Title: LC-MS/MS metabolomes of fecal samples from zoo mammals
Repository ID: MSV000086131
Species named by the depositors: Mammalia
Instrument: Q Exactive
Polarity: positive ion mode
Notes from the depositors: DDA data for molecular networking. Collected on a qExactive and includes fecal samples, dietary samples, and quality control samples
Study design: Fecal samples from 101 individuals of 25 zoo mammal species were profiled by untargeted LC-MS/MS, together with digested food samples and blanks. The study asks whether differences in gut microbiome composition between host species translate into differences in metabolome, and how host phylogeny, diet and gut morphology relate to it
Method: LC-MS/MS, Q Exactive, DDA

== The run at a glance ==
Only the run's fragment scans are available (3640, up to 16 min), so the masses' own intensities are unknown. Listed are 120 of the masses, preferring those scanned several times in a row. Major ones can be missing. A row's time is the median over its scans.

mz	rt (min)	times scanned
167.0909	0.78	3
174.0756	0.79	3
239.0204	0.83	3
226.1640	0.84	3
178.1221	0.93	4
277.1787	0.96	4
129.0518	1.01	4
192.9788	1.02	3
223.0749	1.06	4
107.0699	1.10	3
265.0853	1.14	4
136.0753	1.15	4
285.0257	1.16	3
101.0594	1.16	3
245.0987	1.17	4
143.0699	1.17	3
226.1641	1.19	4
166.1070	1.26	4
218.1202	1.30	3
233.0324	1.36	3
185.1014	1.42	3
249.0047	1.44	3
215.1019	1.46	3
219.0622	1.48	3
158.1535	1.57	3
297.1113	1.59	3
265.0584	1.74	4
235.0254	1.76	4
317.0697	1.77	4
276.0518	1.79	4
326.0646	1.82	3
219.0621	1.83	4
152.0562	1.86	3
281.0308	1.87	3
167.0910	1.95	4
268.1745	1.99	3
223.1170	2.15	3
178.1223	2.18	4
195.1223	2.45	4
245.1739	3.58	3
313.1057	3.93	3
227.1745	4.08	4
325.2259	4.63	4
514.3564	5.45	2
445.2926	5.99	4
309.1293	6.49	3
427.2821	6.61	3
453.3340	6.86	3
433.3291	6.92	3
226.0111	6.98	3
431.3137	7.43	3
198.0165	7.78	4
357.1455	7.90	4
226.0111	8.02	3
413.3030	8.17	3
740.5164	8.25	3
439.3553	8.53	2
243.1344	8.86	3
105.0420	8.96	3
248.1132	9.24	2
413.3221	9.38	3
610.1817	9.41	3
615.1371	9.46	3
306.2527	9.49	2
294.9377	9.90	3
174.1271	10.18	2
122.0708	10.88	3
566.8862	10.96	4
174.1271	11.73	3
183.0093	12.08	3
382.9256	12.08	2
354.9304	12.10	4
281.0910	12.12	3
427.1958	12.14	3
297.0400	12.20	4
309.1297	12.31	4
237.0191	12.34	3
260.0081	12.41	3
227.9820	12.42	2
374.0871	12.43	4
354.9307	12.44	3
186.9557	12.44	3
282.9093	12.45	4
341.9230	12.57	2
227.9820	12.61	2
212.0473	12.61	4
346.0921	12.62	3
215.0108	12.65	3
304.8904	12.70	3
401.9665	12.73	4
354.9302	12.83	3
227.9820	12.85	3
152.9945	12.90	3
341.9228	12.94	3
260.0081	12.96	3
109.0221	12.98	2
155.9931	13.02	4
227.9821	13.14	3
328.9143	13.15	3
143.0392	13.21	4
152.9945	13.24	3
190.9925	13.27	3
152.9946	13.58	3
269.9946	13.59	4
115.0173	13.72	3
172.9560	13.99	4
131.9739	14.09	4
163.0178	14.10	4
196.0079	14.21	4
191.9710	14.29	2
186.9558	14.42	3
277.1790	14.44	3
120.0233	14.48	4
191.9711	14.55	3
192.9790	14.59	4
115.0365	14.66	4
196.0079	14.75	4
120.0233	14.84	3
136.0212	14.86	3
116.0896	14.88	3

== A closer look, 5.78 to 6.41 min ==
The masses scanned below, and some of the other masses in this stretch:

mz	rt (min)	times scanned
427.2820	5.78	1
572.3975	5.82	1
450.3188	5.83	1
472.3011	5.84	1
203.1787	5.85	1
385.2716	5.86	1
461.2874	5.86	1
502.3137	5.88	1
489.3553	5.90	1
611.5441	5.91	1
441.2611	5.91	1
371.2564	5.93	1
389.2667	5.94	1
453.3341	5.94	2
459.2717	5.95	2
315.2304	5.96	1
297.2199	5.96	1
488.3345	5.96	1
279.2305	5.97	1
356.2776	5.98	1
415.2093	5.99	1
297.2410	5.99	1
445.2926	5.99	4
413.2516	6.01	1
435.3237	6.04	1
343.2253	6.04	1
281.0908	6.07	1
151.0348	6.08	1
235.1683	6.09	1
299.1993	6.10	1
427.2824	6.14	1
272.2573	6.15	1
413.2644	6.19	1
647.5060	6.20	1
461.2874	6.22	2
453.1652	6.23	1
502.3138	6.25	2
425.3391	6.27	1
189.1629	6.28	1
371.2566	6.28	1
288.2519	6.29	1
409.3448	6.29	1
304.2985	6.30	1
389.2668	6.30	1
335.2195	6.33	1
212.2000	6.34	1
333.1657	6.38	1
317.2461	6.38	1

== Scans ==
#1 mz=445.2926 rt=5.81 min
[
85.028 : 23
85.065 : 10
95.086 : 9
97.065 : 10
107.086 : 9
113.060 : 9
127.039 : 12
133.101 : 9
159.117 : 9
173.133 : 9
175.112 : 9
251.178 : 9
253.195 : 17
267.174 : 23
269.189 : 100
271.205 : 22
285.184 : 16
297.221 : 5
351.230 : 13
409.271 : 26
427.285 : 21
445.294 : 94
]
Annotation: Composition C27H41O5+; not identified further. (p = 0.99).
Peak formulas, by exact mass: 445.294 C27H41O5+ (precursor); 427.285 C27H39O4+ (loss of H2O); 351.230 C24H31O2+; 297.221 C21H29O+; 285.184 C19H25O2+; 271.205 C19H27O+; 269.189 C19H25O+; 267.174 C19H23O+; 253.195 C19H25+; 175.112 C12H15O+; 173.133 C13H17+; 159.117 C12H15+; 133.101 C10H13+; 127.039 C6H7O3+; 113.060 C6H9O2+; 107.086 C8H11+; 97.065 C6H9O+; 95.086 C7H11+; 85.065 C5H9O+; 85.028 C4H5O2+

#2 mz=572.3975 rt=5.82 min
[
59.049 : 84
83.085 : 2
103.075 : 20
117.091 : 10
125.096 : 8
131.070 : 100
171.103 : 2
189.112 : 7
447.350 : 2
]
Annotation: Ion C27H58NO11+, likely [M+NH4]+ of C27H54O11; structure open. (p = 0.99).
Possible structures for C27H54O11 [M+NH4]+ (probability): 0.10 CC(O)COC(C)COC(C)COC(C)COC(C)COC(C)COC(C)COC(C)COC(C)C(=O)O (in silico); 0.08 CC(O)COC(C)COC(C)COC(C)C(=O)OC(C)COC(C)COC(C)COC(C)COC(C)CO; 0.07 CC(O)COC(C)COC(C)COC(C)COC(C)COC(C)COC(C)COC(C)COCCC(=O)O; 0.75 something else
Peak formulas, by exact mass: 189.112 C9H17O4+; 131.070 C6H11O3+; 125.096 C8H13O+; 117.091 C6H13O2+; 103.075 C5H11O2+; 59.049 C3H7O+

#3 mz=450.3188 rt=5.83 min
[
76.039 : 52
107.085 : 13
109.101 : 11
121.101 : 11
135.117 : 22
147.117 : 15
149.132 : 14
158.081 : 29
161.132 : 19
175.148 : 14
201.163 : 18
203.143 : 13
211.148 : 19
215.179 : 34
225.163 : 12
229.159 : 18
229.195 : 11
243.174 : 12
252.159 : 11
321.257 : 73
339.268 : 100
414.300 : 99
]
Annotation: [M+H]+ of C26H43NO5: Glycoursodeoxycholic acid, CC(CCC(=O)NCC(=O)O)C1CCC2C3C(O)CC4CC(O)CCC4(C)C3CCC12C, or an isomer much like it. (p = 0.97). Likely class: Steroids and steroid derivatives.
Possible structures for C26H43NO5 [M+H]+ (probability): 0.30 Glycoursodeoxycholic acid, CC(CCC(=O)NCC(=O)O)C1CCC2C3C(O)CC4CC(O)CCC4(C)C3CCC12C; 0.10 glycodeoxycholic acid, CC(CCC(=O)NCC(=O)O)C1CCC2C3CCC4CC(O)CCC4(C)C3CC(O)C12C; 0.05 Glycohyodeoxycholic acid, CC(CCC(=O)NCC(=O)O)C1CCC2C3CC(O)C4CC(O)CCC4(C)C3CCC12C; 0.55 something else
Peak formulas, by exact mass: 414.300 C26H40NO3+ (loss of 2 H2O); 339.268 C24H35O+; 321.257 C24H33+; 252.159 C14H22NO3+; 243.174 C17H23O+; 229.195 C17H25+; 229.159 C16H21O+; 225.163 C17H21+; 215.179 C16H23+; 211.148 C16H19+; 203.143 C14H19O+; 201.163 C15H21+; 175.148 C13H19+; 161.132 C12H17+; 158.081 C7H12NO3+; 149.132 C11H17+; 147.117 C11H15+; 135.117 C10H15+; 121.101 C9H13+; 109.101 C8H13+; 107.085 C8H11+; 76.039 C2H6NO2+

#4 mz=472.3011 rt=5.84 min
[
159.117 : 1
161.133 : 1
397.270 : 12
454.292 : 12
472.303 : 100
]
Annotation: Appears at about the same time as scan 3, and together they fit one molecule, C26H43NO5, as [M+H]+ there and [M+Na]+ here. Going by this scan only: [M+Na]+ of C26H43NO5; probably glycodeoxycholic acid, CC(CCC(=O)NCC(=O)O)C1CCC2C3CCC4CC(O)CCC4(C)C3CC(O)C12C or a near isomer. (p = 0.84). Likely class: Steroids and steroid derivatives.
Possible structures for C26H43NO5 [M+Na]+ (probability): 0.48 glycodeoxycholic acid, CC(CCC(=O)NCC(=O)O)C1CCC2C3CCC4CC(O)CCC4(C)C3CC(O)C12C; 0.08 Glycoursodeoxycholic acid, CC(CCC(=O)NCC(=O)O)C1CCC2C3C(O)CC4CC(O)CCC4(C)C3CCC12C; 0.05 Glycohyodeoxycholic acid, CC(CCC(=O)NCC(=O)O)C1CCC2C3CC(O)C4CC(O)CCC4(C)C3CCC12C; 0.39 something else
Peak formulas, by exact mass: 472.303 C26H43NNaO5+ (precursor); 454.292 C26H41NNaO4+ (loss of H2O); 397.270 C24H38NaO3+ (loss of C2H5NO2); 161.133 C12H17+; 159.117 C12H15+

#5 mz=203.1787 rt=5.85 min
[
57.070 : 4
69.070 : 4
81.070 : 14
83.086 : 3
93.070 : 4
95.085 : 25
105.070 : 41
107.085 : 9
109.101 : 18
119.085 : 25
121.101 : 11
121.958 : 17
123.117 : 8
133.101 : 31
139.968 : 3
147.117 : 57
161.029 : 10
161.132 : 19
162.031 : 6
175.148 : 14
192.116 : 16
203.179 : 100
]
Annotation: Composition C15H23+; not identified further. (p = 1.00).
Peak formulas, by exact mass: 203.179 C15H23+ (precursor); 175.148 C13H19+ (loss of C2H4); 161.132 C12H17+ (loss of C3H6); 147.117 C11H15+ (loss of C4H8); 133.101 C10H13+ (loss of C5H10); 123.117 C9H15+ (loss of C6H8); 121.101 C9H13+ (loss of C6H10); 119.085 C9H11+ (loss of C6H12); 109.101 C8H13+ (loss of C7H10); 107.085 C8H11+ (loss of C7H12); 105.070 C8H9+ (loss of C7H14); 95.085 C7H11+; 93.070 C7H9+; 83.086 C6H11+; 81.070 C6H9+; 69.070 C5H9+; 57.070 C4H9+

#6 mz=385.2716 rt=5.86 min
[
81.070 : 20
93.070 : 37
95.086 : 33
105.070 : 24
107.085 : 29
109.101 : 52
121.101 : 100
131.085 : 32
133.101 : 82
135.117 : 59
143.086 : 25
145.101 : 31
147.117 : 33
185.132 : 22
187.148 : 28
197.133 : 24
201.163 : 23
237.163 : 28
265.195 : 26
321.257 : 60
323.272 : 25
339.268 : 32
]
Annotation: Composition C25H37O3+; not identified further. (p = 0.99).
Peak formulas, by exact mass: 339.268 C24H35O+ (loss of CH2O2); 323.272 C24H35+ (loss of CH2O3); 321.257 C24H33+ (loss of CH2O2 + H2O); 265.195 C20H25+; 237.163 C18H21+; 201.163 C15H21+; 197.133 C15H17+; 187.148 C14H19+; 185.132 C14H17+; 147.117 C11H15+; 145.101 C11H13+; 143.086 C11H11+; 135.117 C10H15+; 133.101 C10H13+; 131.085 C10H11+; 121.101 C9H13+; 109.101 C8H13+; 107.085 C8H11+; 105.070 C8H9+; 95.086 C7H11+; 93.070 C7H9+; 81.070 C6H9+

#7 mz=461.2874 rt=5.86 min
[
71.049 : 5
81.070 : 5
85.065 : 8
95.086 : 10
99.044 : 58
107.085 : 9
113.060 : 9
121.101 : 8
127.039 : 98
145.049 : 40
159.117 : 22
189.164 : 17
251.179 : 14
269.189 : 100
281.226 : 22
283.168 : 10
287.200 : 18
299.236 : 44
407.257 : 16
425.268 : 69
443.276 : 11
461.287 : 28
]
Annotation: Tentative composition C27H41O6+. (p = 0.82).
Peak formulas, by exact mass: 461.287 C27H41O6+ (precursor); 425.268 C27H37O4+ (loss of 2 H2O); 407.257 C27H35O3+ (loss of 3 H2O); 299.236 C21H31O+; 287.200 C19H27O2+; 283.168 C19H23O2+; 281.226 C21H29+; 269.189 C19H25O+; 251.179 C19H23+; 189.164 C14H21+; 159.117 C12H15+; 145.049 C6H9O4+; 127.039 C6H7O3+; 121.101 C9H13+; 113.060 C6H9O2+; 107.085 C8H11+; 99.044 C5H7O2+; 95.086 C7H11+; 85.065 C5H9O+; 81.070 C6H9+; 71.049 C4H7O+

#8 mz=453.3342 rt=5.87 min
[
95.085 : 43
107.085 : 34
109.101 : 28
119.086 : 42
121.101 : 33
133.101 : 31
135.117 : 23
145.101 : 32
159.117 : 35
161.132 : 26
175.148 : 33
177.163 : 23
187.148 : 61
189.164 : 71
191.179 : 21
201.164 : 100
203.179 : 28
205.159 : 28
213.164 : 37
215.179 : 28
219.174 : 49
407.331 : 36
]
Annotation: Composition C30H45O3+; not identified further. (p = 1.00). Likely class: Prenol lipids.
Peak formulas, by exact mass: 407.331 C29H43O+ (loss of CH2O2); 219.174 C15H23O+; 215.179 C16H23+; 213.164 C16H21+; 205.159 C14H21O+; 203.179 C15H23+; 201.164 C15H21+; 191.179 C14H23+; 189.164 C14H21+; 187.148 C14H19+; 177.163 C13H21+; 175.148 C13H19+; 161.132 C12H17+; 159.117 C12H15+; 145.101 C11H13+; 135.117 C10H15+; 133.101 C10H13+; 121.101 C9H13+; 119.086 C9H11+; 109.101 C8H13+; 107.085 C8H11+; 95.085 C7H11+

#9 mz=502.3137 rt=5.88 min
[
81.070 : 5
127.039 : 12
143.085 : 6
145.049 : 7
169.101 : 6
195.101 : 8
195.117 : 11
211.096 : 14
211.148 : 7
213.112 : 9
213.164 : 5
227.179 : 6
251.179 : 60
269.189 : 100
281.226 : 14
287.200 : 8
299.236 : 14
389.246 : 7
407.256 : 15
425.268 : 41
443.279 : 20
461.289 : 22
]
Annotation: Composition C29H44NO6+; not identified further. (p = 0.93).
Peak formulas, by exact mass: 461.289 C27H41O6+ (loss of C2H3N); 443.279 C27H39O5+ (loss of C2H5NO); 425.268 C27H37O4+ (loss of C2H7NO2); 407.256 C27H35O3+; 389.246 C27H33O2+; 299.236 C21H31O+; 287.200 C19H27O2+; 281.226 C21H29+; 269.189 C19H25O+; 251.179 C19H23+; 227.179 C17H23+; 213.164 C16H21+; 213.112 C11H17O4+; 211.148 C16H19+; 211.096 C11H15O4+; 195.117 C15H15+; 195.101 C11H15O3+; 169.101 C13H13+; 145.049 C6H9O4+; 143.085 C11H11+; 127.039 C6H7O3+; 81.070 C6H9+

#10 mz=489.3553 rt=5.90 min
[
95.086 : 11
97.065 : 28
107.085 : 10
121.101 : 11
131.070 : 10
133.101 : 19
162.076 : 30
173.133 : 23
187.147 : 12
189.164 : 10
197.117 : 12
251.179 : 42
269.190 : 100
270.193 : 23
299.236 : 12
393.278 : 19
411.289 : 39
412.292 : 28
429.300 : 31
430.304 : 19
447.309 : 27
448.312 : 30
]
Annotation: Ion C30H49O5+, likely [M+H]+ of C30H48O5; structure open. (p = 0.70).
Peak formulas, by exact mass: 447.309 C27H43O5+ (loss of C3H6); 429.300 C27H41O4+ (loss of C3H8O); 411.289 C27H39O3+; 393.278 C27H37O2+; 299.236 C21H31O+; 269.190 C19H25O+; 251.179 C19H23+; 197.117 C11H17O3+; 189.164 C14H21+; 173.133 C13H17+; 133.101 C10H13+; 131.070 C6H11O3+; 121.101 C9H13+; 107.085 C8H11+; 97.065 C6H9O+; 95.086 C7H11+

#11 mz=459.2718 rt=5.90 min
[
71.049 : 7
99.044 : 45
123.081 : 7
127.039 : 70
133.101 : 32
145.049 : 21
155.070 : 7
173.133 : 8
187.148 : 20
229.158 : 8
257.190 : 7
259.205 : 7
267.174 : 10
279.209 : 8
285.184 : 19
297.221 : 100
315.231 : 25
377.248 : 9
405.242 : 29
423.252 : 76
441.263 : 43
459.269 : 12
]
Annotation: Composition C27H39O6+; not identified further. (p = 1.00).
Peak formulas, by exact mass: 459.269 C27H39O6+ (precursor); 441.263 C27H37O5+ (loss of H2O); 423.252 C27H35O4+ (loss of 2 H2O); 405.242 C27H33O3+ (loss of 3 H2O); 377.248 C26H33O2+; 315.231 C21H31O2+; 297.221 C21H29O+; 285.184 C19H25O2+; 267.174 C19H23O+; 259.205 C18H27O+; 257.190 C18H25O+; 229.158 C16H21O+; 187.148 C14H19+; 173.133 C13H17+; 155.070 C8H11O3+; 145.049 C6H9O4+; 133.101 C10H13+; 127.039 C6H7O3+; 123.081 C8H11O+; 99.044 C5H7O2+; 71.049 C4H7O+

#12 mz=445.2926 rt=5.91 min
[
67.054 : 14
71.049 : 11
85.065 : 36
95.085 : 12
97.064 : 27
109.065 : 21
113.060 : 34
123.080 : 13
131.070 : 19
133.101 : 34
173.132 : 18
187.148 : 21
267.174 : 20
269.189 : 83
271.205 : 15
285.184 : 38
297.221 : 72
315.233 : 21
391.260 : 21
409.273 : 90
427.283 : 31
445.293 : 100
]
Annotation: Composition C27H41O5+; not identified further. (p = 1.00).
Peak formulas, by exact mass: 445.293 C27H41O5+ (precursor); 427.283 C27H39O4+ (loss of H2O); 409.273 C27H37O3+ (loss of 2 H2O); 315.233 C21H31O2+; 297.221 C21H29O+; 285.184 C19H25O2+; 271.205 C19H27O+; 269.189 C19H25O+; 267.174 C19H23O+; 187.148 C14H19+; 173.132 C13H17+; 133.101 C10H13+; 131.070 C6H11O3+; 123.080 C8H11O+; 113.060 C6H9O2+; 109.065 C7H9O+; 97.064 C6H9O+; 95.085 C7H11+; 85.065 C5H9O+; 71.049 C4H7O+; 67.054 C5H7+

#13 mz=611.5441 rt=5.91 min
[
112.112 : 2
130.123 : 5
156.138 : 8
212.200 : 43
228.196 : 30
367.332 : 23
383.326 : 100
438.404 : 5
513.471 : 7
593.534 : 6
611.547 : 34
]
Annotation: Low-mass fragments fit 156.138 C9H18NO+, 130.123 C7H16NO+. Ranked ion formulas (unconfirmed): C35H71N4O4+, score 0.34.

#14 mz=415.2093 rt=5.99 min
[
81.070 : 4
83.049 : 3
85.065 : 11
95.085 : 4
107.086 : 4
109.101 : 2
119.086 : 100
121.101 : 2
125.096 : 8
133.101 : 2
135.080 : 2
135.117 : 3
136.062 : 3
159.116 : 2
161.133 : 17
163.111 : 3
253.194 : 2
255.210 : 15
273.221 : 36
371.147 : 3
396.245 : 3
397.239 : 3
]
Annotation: Ion C24H31O6+, likely [M+H]+ of C24H30O6; structure open. (p = 0.72).
Peak formulas, by exact mass: 255.210 C19H27+; 161.133 C12H17+; 125.096 C8H13O+; 119.086 C9H11+; 85.065 C5H9O+; 81.070 C6H9+

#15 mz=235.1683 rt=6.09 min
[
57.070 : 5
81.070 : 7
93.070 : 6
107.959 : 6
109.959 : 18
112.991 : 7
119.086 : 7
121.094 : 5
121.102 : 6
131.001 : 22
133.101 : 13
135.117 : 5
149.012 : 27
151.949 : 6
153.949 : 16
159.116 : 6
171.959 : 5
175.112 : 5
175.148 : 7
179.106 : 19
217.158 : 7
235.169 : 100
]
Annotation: Ion C15H23O2+, likely [M+H]+ of C15H22O2; structure open.

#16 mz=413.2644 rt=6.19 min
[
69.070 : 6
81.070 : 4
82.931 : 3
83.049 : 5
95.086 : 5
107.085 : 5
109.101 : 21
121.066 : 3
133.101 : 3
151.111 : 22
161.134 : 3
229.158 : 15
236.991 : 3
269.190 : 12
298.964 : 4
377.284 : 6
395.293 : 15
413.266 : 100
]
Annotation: Tentative composition C24H38NaO4+. (p = 0.55).
Peak formulas, by exact mass: 413.266 C24H38NaO4+ (precursor); 269.190 C19H25O+; 229.158 C16H21O+; 151.111 C10H15O+; 133.101 C10H13+; 109.101 C8H13+; 107.085 C8H11+; 95.086 C7H11+; 83.049 C5H7O+; 81.070 C6H9+; 69.070 C5H9+

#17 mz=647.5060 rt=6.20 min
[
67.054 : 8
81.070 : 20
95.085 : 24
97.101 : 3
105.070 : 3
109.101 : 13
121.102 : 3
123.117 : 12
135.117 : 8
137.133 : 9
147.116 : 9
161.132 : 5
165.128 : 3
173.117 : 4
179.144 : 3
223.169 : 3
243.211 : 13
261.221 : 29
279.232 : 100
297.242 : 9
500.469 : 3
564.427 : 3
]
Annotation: Ranked ion formulas (unconfirmed): C36H71O9+, score 0.79. The first would be C36H70O9 as [M+H]+. Assuming C36H71O9+: fragments: 297.242 C18H33O3+, 279.232 C18H31O2+, 261.221 C18H29O+, 243.211 C18H27+, 173.117 C9H17O3+, 161.132 C12H17+, 147.116 C11H15+, 137.133 C10H17+, 135.117 C10H15+, 123.117 C9H15+, 109.101 C8H13+, 95.085 C7H11+, 81.070 C6H9+, 67.054 C5H7+.

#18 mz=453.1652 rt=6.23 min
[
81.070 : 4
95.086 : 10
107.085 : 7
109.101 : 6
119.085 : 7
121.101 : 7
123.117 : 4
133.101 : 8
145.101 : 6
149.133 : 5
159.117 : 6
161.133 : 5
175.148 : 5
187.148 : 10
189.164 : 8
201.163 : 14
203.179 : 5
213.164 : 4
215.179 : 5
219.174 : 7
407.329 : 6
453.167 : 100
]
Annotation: Ranked ion formulas (unconfirmed): C22H30O8P+, score 0.70; C27H26NaO5+, score 0.11. The first would be C22H29O8P as [M+H]+. Assuming C22H30O8P+: peaks explained: 219.174 C15H23O+, 215.179 C16H23+, 213.164 C16H21+, 203.179 C15H23+, 201.163 C15H21+, 189.164 C14H21+, 187.148 C14H19+, 175.148 C13H19+, 161.133 C12H17+, 159.117 C12H15+, 149.133 C11H17+, 145.101 C11H13+, 133.101 C10H13+, 123.117 C9H15+, 121.101 C9H13+, 119.085 C9H11+, 109.101 C8H13+, 107.085 C8H11+, 95.086 C7H11+, 81.070 C6H9+.

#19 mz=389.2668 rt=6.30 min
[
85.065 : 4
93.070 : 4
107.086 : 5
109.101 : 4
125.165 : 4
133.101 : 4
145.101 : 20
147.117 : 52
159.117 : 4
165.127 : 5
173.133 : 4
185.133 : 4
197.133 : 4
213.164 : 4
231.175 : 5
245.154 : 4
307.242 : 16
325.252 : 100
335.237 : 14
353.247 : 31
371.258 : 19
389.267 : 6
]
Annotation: [M+H]+ of C24H36O4; best candidate, uncertain: 3,12-Diketocholanic acid, CC(CCC(=O)O)C1CCC2C3CCC4CC(=O)CCC4(C)C3CC(=O)C12C. (p = 0.64). Likely class: Steroids and steroid derivatives.
Possible structures for C24H36O4 [M+H]+ (probability): 0.64 3,12-Diketocholanic acid, CC(CCC(=O)O)C1CCC2C3CCC4CC(=O)CCC4(C)C3CC(=O)C12C; 0.04 3,7-Diketocholanic acid, CC(CCC(=O)O)C1CCC2C3C(=O)CC4CC(=O)CCC4(C)C3CCC12C; 0.32 something else
Peak formulas, by exact mass: 389.267 C24H37O4+ (precursor); 371.258 C24H35O3+ (loss of H2O); 353.247 C24H33O2+ (loss of 2 H2O); 335.237 C24H31O+ (loss of 3 H2O); 325.252 C23H33O+ (loss of CH2O2 + H2O); 307.242 C23H31+; 213.164 C16H21+; 197.133 C15H17+; 185.133 C14H17+; 165.127 C11H17O+; 147.117 C11H15+; 145.101 C11H13+; 133.101 C10H13+; 109.101 C8H13+; 107.086 C8H11+

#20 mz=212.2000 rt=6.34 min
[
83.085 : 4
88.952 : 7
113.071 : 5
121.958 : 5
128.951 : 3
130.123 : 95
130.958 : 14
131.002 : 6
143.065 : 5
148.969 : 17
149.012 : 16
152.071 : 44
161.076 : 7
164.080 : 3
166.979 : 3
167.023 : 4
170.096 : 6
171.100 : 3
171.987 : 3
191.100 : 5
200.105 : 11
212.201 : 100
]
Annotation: Ion C13H26NO+, likely [M+H]+ of C13H25NO; structure open.

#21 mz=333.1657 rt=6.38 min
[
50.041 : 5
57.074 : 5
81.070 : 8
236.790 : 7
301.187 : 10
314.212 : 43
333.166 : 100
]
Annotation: Tentative composition C17H26NaO5+. This ion alone may not settle the call.

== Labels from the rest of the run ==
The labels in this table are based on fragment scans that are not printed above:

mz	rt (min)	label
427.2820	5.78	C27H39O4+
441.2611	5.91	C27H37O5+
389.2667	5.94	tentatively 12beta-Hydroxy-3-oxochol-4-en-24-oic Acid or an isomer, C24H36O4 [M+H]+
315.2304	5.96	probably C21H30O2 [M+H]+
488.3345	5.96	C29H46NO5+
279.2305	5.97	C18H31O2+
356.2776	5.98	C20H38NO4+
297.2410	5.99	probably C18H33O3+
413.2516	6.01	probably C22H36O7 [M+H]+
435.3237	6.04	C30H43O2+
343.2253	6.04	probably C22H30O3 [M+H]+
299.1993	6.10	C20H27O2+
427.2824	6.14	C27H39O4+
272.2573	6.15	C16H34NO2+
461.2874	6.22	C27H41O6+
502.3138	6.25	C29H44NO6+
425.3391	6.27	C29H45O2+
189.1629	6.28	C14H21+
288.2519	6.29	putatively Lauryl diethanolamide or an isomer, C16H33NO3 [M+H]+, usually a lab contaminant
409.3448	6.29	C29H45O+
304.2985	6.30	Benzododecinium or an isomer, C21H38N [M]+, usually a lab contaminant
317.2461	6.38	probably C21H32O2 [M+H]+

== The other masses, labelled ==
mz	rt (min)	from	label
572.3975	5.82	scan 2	probably C27H54O11 [M+NH4]+
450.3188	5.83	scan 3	Glycoursodeoxycholic acid or an isomer, C26H43NO5 [M+H]+
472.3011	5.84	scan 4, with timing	likely glycodeoxycholic acid or an isomer, C26H43NO5 [M+Na]+, though it may just be [M+Na]+ of the molecule that gives 450.3188 (Glycoursodeoxycholic acid or an isomer)
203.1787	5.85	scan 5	C15H23+
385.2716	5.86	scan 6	C25H37O3+
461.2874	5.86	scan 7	tentatively C27H41O6+
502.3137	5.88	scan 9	C29H44NO6+
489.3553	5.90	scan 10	probably C30H48O5 [M+H]+
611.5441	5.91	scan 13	unknown
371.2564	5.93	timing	probably [M+H-H2O]+ of the molecule that gives 389.2667 (tentatively 12beta-Hydroxy-3-oxochol-4-en-24-oic Acid or an isomer)
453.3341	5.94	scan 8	C30H45O3+
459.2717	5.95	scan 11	C27H39O6+
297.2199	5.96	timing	probably [M+H-H2O]+ of the molecule that gives 315.2304 (C21H30O2)
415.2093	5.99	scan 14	probably C24H30O6 [M+H]+
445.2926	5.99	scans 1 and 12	C27H41O5+
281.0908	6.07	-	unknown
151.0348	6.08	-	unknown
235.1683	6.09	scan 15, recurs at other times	probably C15H22O2 [M+H]+ (perhaps background, or a peak's tail)
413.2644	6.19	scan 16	tentatively C24H38NaO4+
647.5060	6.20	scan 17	unknown
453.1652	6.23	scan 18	unknown
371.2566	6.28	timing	probably [M+H-H2O]+ of the molecule that gives 389.2668 (tentatively 3,12-Diketocholanic acid)
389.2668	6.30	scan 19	tentatively 3,12-Diketocholanic acid, C24H36O4 [M+H]+
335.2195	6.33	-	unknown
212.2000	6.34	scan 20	probably C13H25NO [M+H]+
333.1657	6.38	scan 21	tentatively C17H26NaO5+

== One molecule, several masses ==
- At 5.94 min, 2 masses probably come from one molecule, tentatively 12beta-Hydroxy-3-oxochol-4-en-24-oic Acid or an isomer (C24H36O4): 389.2667 [M+H]+ and 371.2564 [M+H-H2O]+.
- At 5.96 min, 2 masses probably come from one molecule, C21H30O2: 315.2304 [M+H]+ and 297.2199 [M+H-H2O]+.
- At 6.30 min, 2 masses probably come from one molecule, tentatively 3,12-Diketocholanic acid (C24H36O4): 389.2668 [M+H]+ and 371.2566 [M+H-H2O]+.